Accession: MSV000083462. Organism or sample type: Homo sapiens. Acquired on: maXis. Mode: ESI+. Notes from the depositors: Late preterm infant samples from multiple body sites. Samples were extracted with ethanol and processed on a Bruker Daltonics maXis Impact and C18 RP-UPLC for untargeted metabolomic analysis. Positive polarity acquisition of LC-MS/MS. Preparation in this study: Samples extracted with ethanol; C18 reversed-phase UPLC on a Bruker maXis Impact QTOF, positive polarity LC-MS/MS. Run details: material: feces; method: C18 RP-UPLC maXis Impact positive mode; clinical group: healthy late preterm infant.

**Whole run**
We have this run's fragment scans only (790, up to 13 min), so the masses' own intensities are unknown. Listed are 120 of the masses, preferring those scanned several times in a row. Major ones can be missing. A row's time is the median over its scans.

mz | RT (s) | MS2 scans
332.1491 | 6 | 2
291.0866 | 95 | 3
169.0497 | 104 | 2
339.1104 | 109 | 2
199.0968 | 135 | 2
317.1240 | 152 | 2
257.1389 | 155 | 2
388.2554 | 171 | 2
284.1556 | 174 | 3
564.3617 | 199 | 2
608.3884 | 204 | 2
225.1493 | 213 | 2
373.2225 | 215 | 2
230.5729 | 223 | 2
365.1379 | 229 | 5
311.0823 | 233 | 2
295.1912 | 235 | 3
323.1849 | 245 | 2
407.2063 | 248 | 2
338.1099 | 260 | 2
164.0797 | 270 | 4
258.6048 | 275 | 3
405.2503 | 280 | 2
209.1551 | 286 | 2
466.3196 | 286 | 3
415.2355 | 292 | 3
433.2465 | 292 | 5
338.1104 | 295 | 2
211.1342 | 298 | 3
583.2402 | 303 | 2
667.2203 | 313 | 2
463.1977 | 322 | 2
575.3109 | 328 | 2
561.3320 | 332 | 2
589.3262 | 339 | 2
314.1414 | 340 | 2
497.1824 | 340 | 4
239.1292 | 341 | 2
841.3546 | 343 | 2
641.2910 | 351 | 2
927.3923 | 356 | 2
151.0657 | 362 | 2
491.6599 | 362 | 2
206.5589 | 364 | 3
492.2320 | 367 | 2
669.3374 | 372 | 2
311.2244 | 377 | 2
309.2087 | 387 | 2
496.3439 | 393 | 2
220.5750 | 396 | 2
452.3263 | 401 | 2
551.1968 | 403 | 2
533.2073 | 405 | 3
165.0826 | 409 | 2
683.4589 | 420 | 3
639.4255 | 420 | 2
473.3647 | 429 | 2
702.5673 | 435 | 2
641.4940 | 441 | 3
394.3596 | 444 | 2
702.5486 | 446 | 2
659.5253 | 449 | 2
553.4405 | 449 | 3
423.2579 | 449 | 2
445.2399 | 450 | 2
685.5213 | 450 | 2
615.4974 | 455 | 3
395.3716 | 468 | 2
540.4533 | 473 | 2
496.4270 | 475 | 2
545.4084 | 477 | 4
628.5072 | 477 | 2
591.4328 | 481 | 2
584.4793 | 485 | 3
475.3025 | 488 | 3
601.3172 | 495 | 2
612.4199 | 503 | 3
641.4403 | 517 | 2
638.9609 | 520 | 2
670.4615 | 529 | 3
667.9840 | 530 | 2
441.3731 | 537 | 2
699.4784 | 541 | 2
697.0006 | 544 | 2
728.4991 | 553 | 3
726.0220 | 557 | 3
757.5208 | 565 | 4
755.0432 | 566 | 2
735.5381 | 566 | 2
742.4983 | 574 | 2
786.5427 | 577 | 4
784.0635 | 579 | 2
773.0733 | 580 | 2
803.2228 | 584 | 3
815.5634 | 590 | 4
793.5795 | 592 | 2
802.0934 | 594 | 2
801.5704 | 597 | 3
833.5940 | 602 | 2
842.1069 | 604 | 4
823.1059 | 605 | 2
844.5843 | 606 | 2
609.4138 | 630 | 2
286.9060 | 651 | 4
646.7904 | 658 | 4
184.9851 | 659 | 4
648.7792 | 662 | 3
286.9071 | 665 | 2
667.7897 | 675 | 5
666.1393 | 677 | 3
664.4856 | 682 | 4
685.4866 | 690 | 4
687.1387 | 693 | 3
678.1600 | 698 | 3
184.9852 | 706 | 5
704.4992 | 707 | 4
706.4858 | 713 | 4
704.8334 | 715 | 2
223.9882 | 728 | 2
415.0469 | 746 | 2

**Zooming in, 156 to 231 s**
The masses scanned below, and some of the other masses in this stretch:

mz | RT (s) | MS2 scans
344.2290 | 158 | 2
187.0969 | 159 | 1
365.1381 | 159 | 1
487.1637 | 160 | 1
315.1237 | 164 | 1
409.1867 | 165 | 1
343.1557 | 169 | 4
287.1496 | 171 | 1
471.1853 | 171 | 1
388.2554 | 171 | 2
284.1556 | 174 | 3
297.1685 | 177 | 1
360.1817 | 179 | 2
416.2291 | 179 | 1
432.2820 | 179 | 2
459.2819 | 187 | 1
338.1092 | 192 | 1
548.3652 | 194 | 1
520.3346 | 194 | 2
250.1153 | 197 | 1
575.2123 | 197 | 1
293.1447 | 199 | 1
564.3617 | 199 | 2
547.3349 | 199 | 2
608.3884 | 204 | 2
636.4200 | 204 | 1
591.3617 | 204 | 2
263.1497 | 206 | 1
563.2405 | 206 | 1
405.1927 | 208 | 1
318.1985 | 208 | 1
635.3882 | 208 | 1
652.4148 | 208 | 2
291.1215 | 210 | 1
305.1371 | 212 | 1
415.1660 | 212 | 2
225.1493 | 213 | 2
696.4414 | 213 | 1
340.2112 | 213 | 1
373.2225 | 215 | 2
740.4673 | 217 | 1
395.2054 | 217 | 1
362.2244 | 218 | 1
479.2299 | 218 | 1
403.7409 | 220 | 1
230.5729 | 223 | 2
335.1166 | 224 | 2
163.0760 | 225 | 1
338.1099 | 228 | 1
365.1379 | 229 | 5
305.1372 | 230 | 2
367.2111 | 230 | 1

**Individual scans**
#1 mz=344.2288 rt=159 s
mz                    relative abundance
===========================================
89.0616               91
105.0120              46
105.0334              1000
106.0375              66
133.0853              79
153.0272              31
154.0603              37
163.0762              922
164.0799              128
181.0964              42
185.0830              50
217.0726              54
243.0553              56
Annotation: Likely heptaethylene glycol, OCCOCCOCCOCCOCCOCCOCCO (C14H30O8, [M+NH4]+). Estimated probability 0.79. Class: Organooxygen compounds. A better scan would help confirm this.
Ranked candidates for C14H30O8 [M+NH4]+:
  heptaethylene glycol, OCCOCCOCCOCCOCCOCCOCCO (79%)
  none of these (21%)
Annotated peaks:
  163.0762 C10H11O2+
  133.0853 C6H13O3+ (*CCOCCOCCO)
  105.0334 C7H5O+

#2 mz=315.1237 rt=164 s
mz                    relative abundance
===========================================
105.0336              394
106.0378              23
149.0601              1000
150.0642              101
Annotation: Tentatively Diethylene glycol dibenzoate, O=C(OCCOCCOC(=O)c1ccccc1)c1ccccc1 (C18H18O5, [M+H]+). Estimated probability 0.56.
Ranked candidates for C18H18O5 [M+H]+:
  Diethylene glycol dibenzoate, O=C(OCCOCCOC(=O)c1ccccc1)c1ccccc1 (56%)
  none of these (44%)
Annotated peaks:
  149.0601 C9H9O2+
  105.0336 C7H5O+

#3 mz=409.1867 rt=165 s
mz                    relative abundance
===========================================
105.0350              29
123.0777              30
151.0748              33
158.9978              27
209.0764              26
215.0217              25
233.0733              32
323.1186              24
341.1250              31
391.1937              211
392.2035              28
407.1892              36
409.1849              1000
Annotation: Tentative composition C19H30NaO8+. A better scan would help confirm this.

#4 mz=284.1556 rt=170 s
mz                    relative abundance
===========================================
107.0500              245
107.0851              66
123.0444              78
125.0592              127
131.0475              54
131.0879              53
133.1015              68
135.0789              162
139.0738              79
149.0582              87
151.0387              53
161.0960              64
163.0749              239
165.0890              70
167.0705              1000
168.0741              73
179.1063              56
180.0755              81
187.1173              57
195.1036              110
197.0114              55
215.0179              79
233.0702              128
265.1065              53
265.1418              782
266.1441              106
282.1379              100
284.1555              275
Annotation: No annotation.

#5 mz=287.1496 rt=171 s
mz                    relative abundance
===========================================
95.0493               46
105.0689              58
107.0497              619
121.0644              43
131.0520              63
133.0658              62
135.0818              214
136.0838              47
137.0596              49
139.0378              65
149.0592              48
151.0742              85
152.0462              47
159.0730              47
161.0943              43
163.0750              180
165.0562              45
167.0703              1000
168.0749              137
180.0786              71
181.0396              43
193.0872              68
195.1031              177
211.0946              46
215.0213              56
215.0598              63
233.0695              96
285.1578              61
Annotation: Tentative composition C14H23O6+. Estimated probability 0.62.
Ranked candidates for C14H22O6 [M+H]+:
  COc1cc(CCCO)cc(OC)c1OC(CO)CO (15%)
  COc1cc(CCCOC(CO)CO)cc(OC)c1O (in silico) (4%)
  none of these (81%)
Annotated peaks:
  195.1031 C11H15O3+ loss of C3H8O3
  193.0872 C11H13O3+
  167.0703 C9H11O3+
  149.0592 C9H9O2+
  137.0596 C8H9O2+
  135.0818 C9H11O+
  133.0658 C9H9O+
  121.0644 C8H9O+
  107.0497 C7H7O+
  105.0689 C8H9+
  95.0493 C6H7O+

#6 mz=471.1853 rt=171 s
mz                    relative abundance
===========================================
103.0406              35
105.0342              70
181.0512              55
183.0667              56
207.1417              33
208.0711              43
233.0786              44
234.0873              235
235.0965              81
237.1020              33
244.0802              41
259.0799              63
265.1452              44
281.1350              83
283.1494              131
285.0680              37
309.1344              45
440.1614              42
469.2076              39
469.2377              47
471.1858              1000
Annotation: Likely formula C20H32O11 ([M+Na]+, ion C20H32NaO11+). Estimated probability 0.71.
Ranked candidates for C20H32O11 [M+Na]+:
  COc1cc(OC(CO)COC2OC(CO)C(O)C(O)C2O)c(OC)cc1CCCO (19%)
  COc1cc(CCCO)cc(OC)c1OC(CO)COC1OC(CO)C(O)C(O)C1O (in silico) (11%)
  none of these (70%)
Annotated peaks:
  471.1858 C20H32NaO11+ (precursor)
  309.1344 C16H21O6+
  281.1350 C13H22NaO5+
  265.1452 C15H21O4+
  235.0965 C13H15O4+
  234.0873 C11H15NaO4+•
  233.0786 C11H14NaO4+
  183.0667 C9H11O4+
  181.0512 C9H9O4+
  105.0342 C7H5O+

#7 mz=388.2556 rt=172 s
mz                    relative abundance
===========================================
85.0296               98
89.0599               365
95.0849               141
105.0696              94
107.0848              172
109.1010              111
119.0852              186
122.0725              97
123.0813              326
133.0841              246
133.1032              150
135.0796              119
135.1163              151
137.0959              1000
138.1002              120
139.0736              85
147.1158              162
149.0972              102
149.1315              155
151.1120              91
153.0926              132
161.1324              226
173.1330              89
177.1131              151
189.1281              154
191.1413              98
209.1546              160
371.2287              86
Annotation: Likely Octaethylene glycol, OCCOCCOCCOCCOCCOCCOCCOCCO (C16H34O9, [M+NH4]+). Estimated probability 0.82. Class: Organooxygen compounds. A better scan would help confirm this.
Ranked candidates for C16H34O9 [M+NH4]+:
  Octaethylene glycol, OCCOCCOCCOCCOCCOCCOCCOCCO (82%)
  none of these (18%)
Annotated peaks:
  371.2287 C16H35O9+ loss of NH3
  209.1546 C13H21O2+
  189.1281 C13H17O+
  177.1131 C8H17O4+ (*CCOCCOCCOCCO)
  173.1330 C13H17+
  161.1324 C12H17+
  151.1120 C10H15O+
  149.0972 C10H13O+
  137.0959 C9H13O+
  135.1163 C10H15+
  135.0796 C9H11O+
  123.0813 C8H11O+
  119.0852 C9H11+
  109.1010 C8H13+
  107.0848 C8H11+
  105.0696 C8H9+
  95.0849 C7H11+
  89.0599 C4H9O2+ (*CCOCCO)
  85.0296 C4H5O2+

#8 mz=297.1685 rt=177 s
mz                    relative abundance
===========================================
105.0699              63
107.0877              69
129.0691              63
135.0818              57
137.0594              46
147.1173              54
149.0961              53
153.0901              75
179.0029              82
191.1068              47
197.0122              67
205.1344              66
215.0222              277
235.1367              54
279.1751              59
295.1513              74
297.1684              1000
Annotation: Low-mass fragments fit 147.1173 C11H15+, 105.0699 C8H9+.

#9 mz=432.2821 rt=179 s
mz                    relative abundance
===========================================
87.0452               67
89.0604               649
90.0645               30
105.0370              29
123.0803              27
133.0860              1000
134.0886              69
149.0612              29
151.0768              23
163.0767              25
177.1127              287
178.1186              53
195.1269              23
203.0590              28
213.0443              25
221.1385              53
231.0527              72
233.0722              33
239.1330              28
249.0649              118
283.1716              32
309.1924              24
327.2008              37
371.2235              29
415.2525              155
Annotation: Likely Nonaethylene glycol, OCCOCCOCCOCCOCCOCCOCCOCCOCCO (C18H38O10, [M+NH4]+). Estimated probability 0.85. Class: Organooxygen compounds.
Ranked candidates for C18H38O10 [M+NH4]+:
  Nonaethylene glycol, OCCOCCOCCOCCOCCOCCOCCOCCOCCO (85%)
  none of these (15%)
Annotated peaks:
  415.2525 C18H39O10+ loss of NH3
  221.1385 C10H21O5+ (*CCOCCOCCOCCOCCO)
  177.1127 C8H17O4+ (*CCOCCOCCOCCO)
  133.0860 C6H13O3+ (*CCOCCOCCO)
  89.0604 C4H9O2+ (*CCOCCO)
  87.0452 C4H7O2+

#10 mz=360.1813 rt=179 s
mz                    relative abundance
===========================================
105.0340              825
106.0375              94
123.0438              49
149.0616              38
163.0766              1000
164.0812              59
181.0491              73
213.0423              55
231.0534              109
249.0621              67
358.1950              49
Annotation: Tentatively Di(propylene glycol) dibenzoate, CC(COCC(C)OC(=O)c1ccccc1)OC(=O)c1ccccc1 (C20H22O5, [M+NH4]+). Estimated probability 0.62. Class: Benzene and substituted derivatives.
Ranked candidates for C20H22O5 [M+NH4]+:
  Di(propylene glycol) dibenzoate, CC(COCC(C)OC(=O)c1ccccc1)OC(=O)c1ccccc1 (62%)
  2-(2-benzoyloxypropoxy)propyl benzoate, CC(COC(=O)c1ccccc1)OCC(C)OC(=O)c1ccccc1 (14%)
  2-(1-benzoyloxypropan-2-yloxy)propyl benzoate, CC(COC(=O)c1ccccc1)OC(C)COC(=O)c1ccccc1 (6%)
  3-(3-benzoyloxypropoxy)propyl benzoate, O=C(OCCCOCCCOC(=O)c1ccccc1)c1ccccc1 (4%)
  none of these (14%)
Annotated peaks:
  231.0534 C12H9NO4+•
  181.0491 C9H9O4+
  163.0766 C10H11O2+
  123.0438 C7H7O2+
  105.0340 C7H5O+

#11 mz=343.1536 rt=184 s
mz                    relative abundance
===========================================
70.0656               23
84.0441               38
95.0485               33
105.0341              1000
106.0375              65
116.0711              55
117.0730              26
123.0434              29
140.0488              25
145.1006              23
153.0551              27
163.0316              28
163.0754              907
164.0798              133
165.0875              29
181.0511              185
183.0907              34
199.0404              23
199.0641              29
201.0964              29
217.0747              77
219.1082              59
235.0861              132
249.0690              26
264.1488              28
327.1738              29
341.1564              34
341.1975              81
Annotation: Likely Di(propylene glycol) dibenzoate, CC(COCC(C)OC(=O)c1ccccc1)OC(=O)c1ccccc1 or a close isomer (C20H22O5, [M+H]+). A better scan would help confirm this. Estimated probability 0.71.
Ranked candidates for C20H22O5 [M+H]+:
  Di(propylene glycol) dibenzoate, CC(COCC(C)OC(=O)c1ccccc1)OC(=O)c1ccccc1 (42%)
  3-(3-benzoyloxypropoxy)propyl benzoate, O=C(OCCCOCCCOC(=O)c1ccccc1)c1ccccc1 (9%)
  2-(2-benzoyloxypropoxy)propyl benzoate, CC(COC(=O)c1ccccc1)OCC(C)OC(=O)c1ccccc1 (8%)
  3-(2-benzoyloxypropoxy)propyl benzoate, CC(COCCCOC(=O)c1ccccc1)OC(=O)c1ccccc1 (4%)
  none of these (37%)
Annotated peaks:
  181.0511 C9H9O4+
  163.0754 C10H11O2+
  105.0341 C7H5O+

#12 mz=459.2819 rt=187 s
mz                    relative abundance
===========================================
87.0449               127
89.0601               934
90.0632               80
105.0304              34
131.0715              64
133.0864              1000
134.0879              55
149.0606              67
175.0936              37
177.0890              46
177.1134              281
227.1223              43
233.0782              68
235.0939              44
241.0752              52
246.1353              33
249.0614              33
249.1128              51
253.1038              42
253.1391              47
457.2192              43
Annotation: Likely decaethylene glycol, OCCOCCOCCOCCOCCOCCOCCOCCOCCOCCO (C20H42O11, [M+H]+). Estimated probability 0.88. Class: Organooxygen compounds.
Ranked candidates for C20H42O11 [M+H]+:
  decaethylene glycol, OCCOCCOCCOCCOCCOCCOCCOCCOCCOCCO (88%)
  none of these (12%)
Annotated peaks:
  249.1128 C14H17O4+
  177.1134 C8H17O4+ (*CCOCCOCCOCCO)
  149.0606 C9H9O2+
  133.0864 C6H13O3+ (*CCOCCOCCO)
  131.0715 C6H11O3+
  89.0601 C4H9O2+ (*CCOCCO)
  87.0449 C4H7O2+

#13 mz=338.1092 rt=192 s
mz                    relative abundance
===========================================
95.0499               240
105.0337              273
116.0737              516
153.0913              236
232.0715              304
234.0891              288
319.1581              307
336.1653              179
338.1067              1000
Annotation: Tentative composition C18H18NaO5+. What was isolated is the M+1 isotope of that ion. Estimated probability 0.73.

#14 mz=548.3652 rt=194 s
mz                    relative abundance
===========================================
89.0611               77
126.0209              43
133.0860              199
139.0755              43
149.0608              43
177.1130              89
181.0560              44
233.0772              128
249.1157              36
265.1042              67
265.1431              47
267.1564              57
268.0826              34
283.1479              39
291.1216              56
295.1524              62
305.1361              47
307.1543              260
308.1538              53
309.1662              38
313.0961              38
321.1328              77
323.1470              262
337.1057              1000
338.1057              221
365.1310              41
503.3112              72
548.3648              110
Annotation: The ion is C24H54NO12+. A better scan would help confirm this. Some main peaks are unassigned, so the spectrum may be mixed.

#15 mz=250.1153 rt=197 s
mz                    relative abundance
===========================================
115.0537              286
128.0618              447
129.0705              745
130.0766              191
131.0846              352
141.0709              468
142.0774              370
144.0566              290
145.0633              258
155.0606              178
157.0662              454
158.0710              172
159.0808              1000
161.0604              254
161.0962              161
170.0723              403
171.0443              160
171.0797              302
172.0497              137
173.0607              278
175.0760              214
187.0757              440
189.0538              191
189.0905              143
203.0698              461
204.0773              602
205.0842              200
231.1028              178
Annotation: Tentative composition C14H17O4+. What was isolated is the M+1 isotope of that ion. Estimated probability 0.74.

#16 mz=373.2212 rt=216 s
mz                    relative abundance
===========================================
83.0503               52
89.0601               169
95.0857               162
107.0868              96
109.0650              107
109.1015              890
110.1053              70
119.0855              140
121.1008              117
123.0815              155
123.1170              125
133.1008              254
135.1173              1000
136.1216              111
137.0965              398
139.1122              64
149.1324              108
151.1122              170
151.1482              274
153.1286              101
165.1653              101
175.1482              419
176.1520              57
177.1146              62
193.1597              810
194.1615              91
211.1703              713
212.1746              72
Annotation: Likely formula C19H32O7 ([M+H]+, ion C19H33O7+). Estimated probability 0.97. Class: Fatty Acyls.
Ranked candidates for C19H32O7 [M+H]+:
  CC1=CC(=O)CC(C)(C)C1CCC(C)OC1OC(CO)C(O)C(O)C1O (12%)
  none of these (88%)
Annotated peaks:
  211.1703 C13H23O2+
  193.1597 C13H21O+
  175.1482 C13H19+
  165.1653 C12H21+
  153.1286 C10H17O+
  151.1482 C11H19+
  151.1122 C10H15O+
  149.1324 C11H17+
  139.1122 C9H15O+
  137.0965 C9H13O+
  135.1173 C10H15+
  133.1008 C10H13+
  123.1170 C9H15+
  123.0815 C8H11O+
  121.1008 C9H13+
  119.0855 C9H11+
  109.1015 C8H13+
  109.0650 C7H9O+
  107.0868 C8H11+
  95.0857 C7H11+
  89.0601 C4H9O2+
  83.0503 C5H7O+

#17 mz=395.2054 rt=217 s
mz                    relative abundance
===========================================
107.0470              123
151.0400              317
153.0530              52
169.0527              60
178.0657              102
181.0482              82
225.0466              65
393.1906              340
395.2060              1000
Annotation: Comes out with scan 16, and together they fit one molecule, C19H32O7, as [M+H]+ there and [M+Na]+ here. So this ion is probably C19H32NaO7+.
Annotated peaks:
  395.2060 C19H32NaO7+ (precursor)
  181.0482 C7H10NaO4+
  153.0530 C6H10NaO3+
  151.0400 C8H7O3+
  107.0470 C5H8NaO+

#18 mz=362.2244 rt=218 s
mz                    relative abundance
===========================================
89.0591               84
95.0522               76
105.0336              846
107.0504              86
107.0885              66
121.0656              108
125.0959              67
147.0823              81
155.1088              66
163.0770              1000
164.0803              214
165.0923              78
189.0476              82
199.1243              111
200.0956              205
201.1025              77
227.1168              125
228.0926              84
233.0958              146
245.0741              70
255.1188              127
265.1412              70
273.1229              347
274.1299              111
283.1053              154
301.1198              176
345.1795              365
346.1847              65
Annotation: Low-mass fragments fit 121.0656 C8H9O+, 107.0504 C7H7O+, 89.0591 C4H9O2+.

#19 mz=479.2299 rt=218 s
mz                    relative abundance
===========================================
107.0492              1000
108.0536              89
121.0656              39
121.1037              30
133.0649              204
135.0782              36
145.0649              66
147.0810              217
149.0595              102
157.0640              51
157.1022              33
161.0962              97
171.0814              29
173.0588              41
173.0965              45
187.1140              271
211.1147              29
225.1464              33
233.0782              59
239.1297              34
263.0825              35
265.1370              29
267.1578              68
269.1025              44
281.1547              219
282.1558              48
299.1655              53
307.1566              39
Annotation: Likely formula C25H34O9 ([M+H]+, ion C25H35O9+). Estimated probability 0.98.
Ranked candidates for C25H34O9 [M+H]+:
  OCC1OC(OC(CCc2ccc(O)cc2)CC(O)CCc2ccc(O)cc2)C(O)C(O)C1O (23%)
  none of these (77%)
Annotated peaks:
  299.1655 C19H23O3+
  281.1547 C19H21O2+
  269.1025 C13H17O6+
  267.1578 C15H23O4+
  173.0965 C12H13O+
  173.0588 C11H9O2+
  161.0962 C11H13O+
  157.0640 C11H9O+
  149.0595 C9H9O2+
  147.0810 C10H11O+
  145.0649 C10H9O+
  133.0649 C9H9O+
  107.0492 C7H7O+

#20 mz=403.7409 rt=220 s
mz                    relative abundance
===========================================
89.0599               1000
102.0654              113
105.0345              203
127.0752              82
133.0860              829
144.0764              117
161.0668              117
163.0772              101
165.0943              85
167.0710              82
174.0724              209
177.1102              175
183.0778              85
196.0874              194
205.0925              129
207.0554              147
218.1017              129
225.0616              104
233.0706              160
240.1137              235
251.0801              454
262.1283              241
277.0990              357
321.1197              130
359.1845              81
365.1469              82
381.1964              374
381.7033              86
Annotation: Low-mass fragments fit 144.0764 C5H10N3O2+, 102.0654 C3H8N3O+, 89.0599 C4H9O2+. Often a marker: 89.0599 (polyethylene glycol unit); isomers are possible.

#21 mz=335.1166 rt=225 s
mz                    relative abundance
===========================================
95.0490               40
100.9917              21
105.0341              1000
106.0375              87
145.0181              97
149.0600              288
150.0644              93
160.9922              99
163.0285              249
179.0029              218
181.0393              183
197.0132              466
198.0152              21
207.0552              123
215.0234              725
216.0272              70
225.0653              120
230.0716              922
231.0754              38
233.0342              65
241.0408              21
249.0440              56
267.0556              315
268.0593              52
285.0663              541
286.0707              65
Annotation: Reads as metal adduct ion. Estimated probability 0.66.

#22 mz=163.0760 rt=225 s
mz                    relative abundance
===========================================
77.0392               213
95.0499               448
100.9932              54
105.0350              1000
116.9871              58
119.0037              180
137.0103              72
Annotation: The ion is C10H11O2+.

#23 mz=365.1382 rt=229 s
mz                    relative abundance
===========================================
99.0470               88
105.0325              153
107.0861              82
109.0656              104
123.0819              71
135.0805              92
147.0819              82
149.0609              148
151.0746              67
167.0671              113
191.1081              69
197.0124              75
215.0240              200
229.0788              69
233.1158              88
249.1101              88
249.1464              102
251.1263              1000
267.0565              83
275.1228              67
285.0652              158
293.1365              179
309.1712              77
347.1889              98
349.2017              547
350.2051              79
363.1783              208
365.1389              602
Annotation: Tentative composition C20H22NaO5+. This ion alone may not settle the call.

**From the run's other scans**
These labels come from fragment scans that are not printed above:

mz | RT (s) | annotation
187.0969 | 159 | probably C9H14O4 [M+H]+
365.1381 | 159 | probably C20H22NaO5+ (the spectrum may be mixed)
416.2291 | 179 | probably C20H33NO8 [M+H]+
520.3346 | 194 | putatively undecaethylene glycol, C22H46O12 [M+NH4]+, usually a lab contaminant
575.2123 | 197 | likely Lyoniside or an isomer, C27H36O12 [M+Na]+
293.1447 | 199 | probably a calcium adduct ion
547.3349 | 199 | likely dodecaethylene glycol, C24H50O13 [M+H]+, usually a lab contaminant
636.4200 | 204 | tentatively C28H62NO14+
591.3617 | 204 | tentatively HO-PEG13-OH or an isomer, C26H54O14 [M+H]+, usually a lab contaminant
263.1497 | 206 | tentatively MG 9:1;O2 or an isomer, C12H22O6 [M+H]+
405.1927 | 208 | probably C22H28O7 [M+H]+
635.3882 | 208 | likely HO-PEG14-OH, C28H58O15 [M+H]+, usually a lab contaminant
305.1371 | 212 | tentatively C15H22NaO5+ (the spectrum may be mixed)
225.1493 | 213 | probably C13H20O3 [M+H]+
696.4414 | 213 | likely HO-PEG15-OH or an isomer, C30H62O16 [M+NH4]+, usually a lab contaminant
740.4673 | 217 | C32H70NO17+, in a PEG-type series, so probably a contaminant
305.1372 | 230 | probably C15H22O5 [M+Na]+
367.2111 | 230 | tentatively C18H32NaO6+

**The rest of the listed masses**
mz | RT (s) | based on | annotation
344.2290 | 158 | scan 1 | likely heptaethylene glycol, C14H30O8 [M+NH4]+, usually a lab contaminant
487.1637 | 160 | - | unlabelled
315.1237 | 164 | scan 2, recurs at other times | tentatively Diethylene glycol dibenzoate, C18H18O5 [M+H]+, usually a lab contaminant (perhaps background, or a peak's tail)
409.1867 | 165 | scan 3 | tentatively C19H30NaO8+
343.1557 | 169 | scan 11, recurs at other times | likely Di(propylene glycol) dibenzoate or an isomer, C20H22O5 [M+H]+, usually a lab contaminant (perhaps background, or a peak's tail)
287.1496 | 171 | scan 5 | tentatively C14H23O6+
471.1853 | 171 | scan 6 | probably C20H32O11 [M+Na]+
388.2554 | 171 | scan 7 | likely Octaethylene glycol, C16H34O9 [M+NH4]+, usually a lab contaminant
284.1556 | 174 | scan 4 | unlabelled
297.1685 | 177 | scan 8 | unlabelled
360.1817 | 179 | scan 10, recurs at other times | tentatively Di(propylene glycol) dibenzoate, C20H22O5 [M+NH4]+, usually a lab contaminant (perhaps background, or a peak's tail)
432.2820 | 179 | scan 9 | likely Nonaethylene glycol, C18H38O10 [M+NH4]+, usually a lab contaminant
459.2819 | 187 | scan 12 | likely decaethylene glycol, C20H42O11 [M+H]+, usually a lab contaminant
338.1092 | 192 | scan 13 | perhaps an isotope peak of C18H18NaO5+
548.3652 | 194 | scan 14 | probably C24H54NO12+ (the spectrum may be mixed)
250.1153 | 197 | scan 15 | perhaps an isotope peak of C14H17O4+
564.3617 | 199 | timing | probably [M+NH4]+ of the molecule that gives 547.3349 (likely dodecaethylene glycol), usually a lab contaminant
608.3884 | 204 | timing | probably [M+NH4]+ of the molecule that gives 591.3617 (tentatively HO-PEG13-OH or an isomer), usually a lab contaminant
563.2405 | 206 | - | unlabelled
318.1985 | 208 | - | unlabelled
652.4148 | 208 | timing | probably [M+NH4]+ of the molecule that gives 635.3882 (likely HO-PEG14-OH), usually a lab contaminant
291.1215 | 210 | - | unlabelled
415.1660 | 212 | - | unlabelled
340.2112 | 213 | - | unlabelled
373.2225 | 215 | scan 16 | probably C19H32O7 [M+H]+
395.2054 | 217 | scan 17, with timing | probably [M+Na]+ of the molecule that gives 373.2225 (C19H32O7)
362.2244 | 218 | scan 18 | unlabelled
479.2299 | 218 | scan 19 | probably C25H34O9 [M+H]+
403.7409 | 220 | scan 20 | unlabelled
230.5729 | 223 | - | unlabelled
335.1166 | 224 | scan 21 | probably a metal adduct ion
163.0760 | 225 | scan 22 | probably C10H11O2+
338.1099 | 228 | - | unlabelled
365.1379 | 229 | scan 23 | tentatively C20H22NaO5+

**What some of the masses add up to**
- At 199 s, 2 masses probably come from one molecule, likely dodecaethylene glycol (C24H50O13), usually a lab contaminant: 547.3349 [M+H]+ and 564.3617 [M+NH4]+.
- At 204 s, 2 masses probably come from one molecule, tentatively HO-PEG13-OH or an isomer (C26H54O14), usually a lab contaminant: 591.3617 [M+H]+ and 608.3884 [M+NH4]+.
- At 208 s, 2 masses probably come from one molecule, likely HO-PEG14-OH (C28H58O15), usually a lab contaminant: 635.3882 [M+H]+ and 652.4148 [M+NH4]+.
- At 215 s, 2 masses probably come from one molecule, C19H32O7: 373.2225 [M+H]+ and 395.2054 [M+Na]+.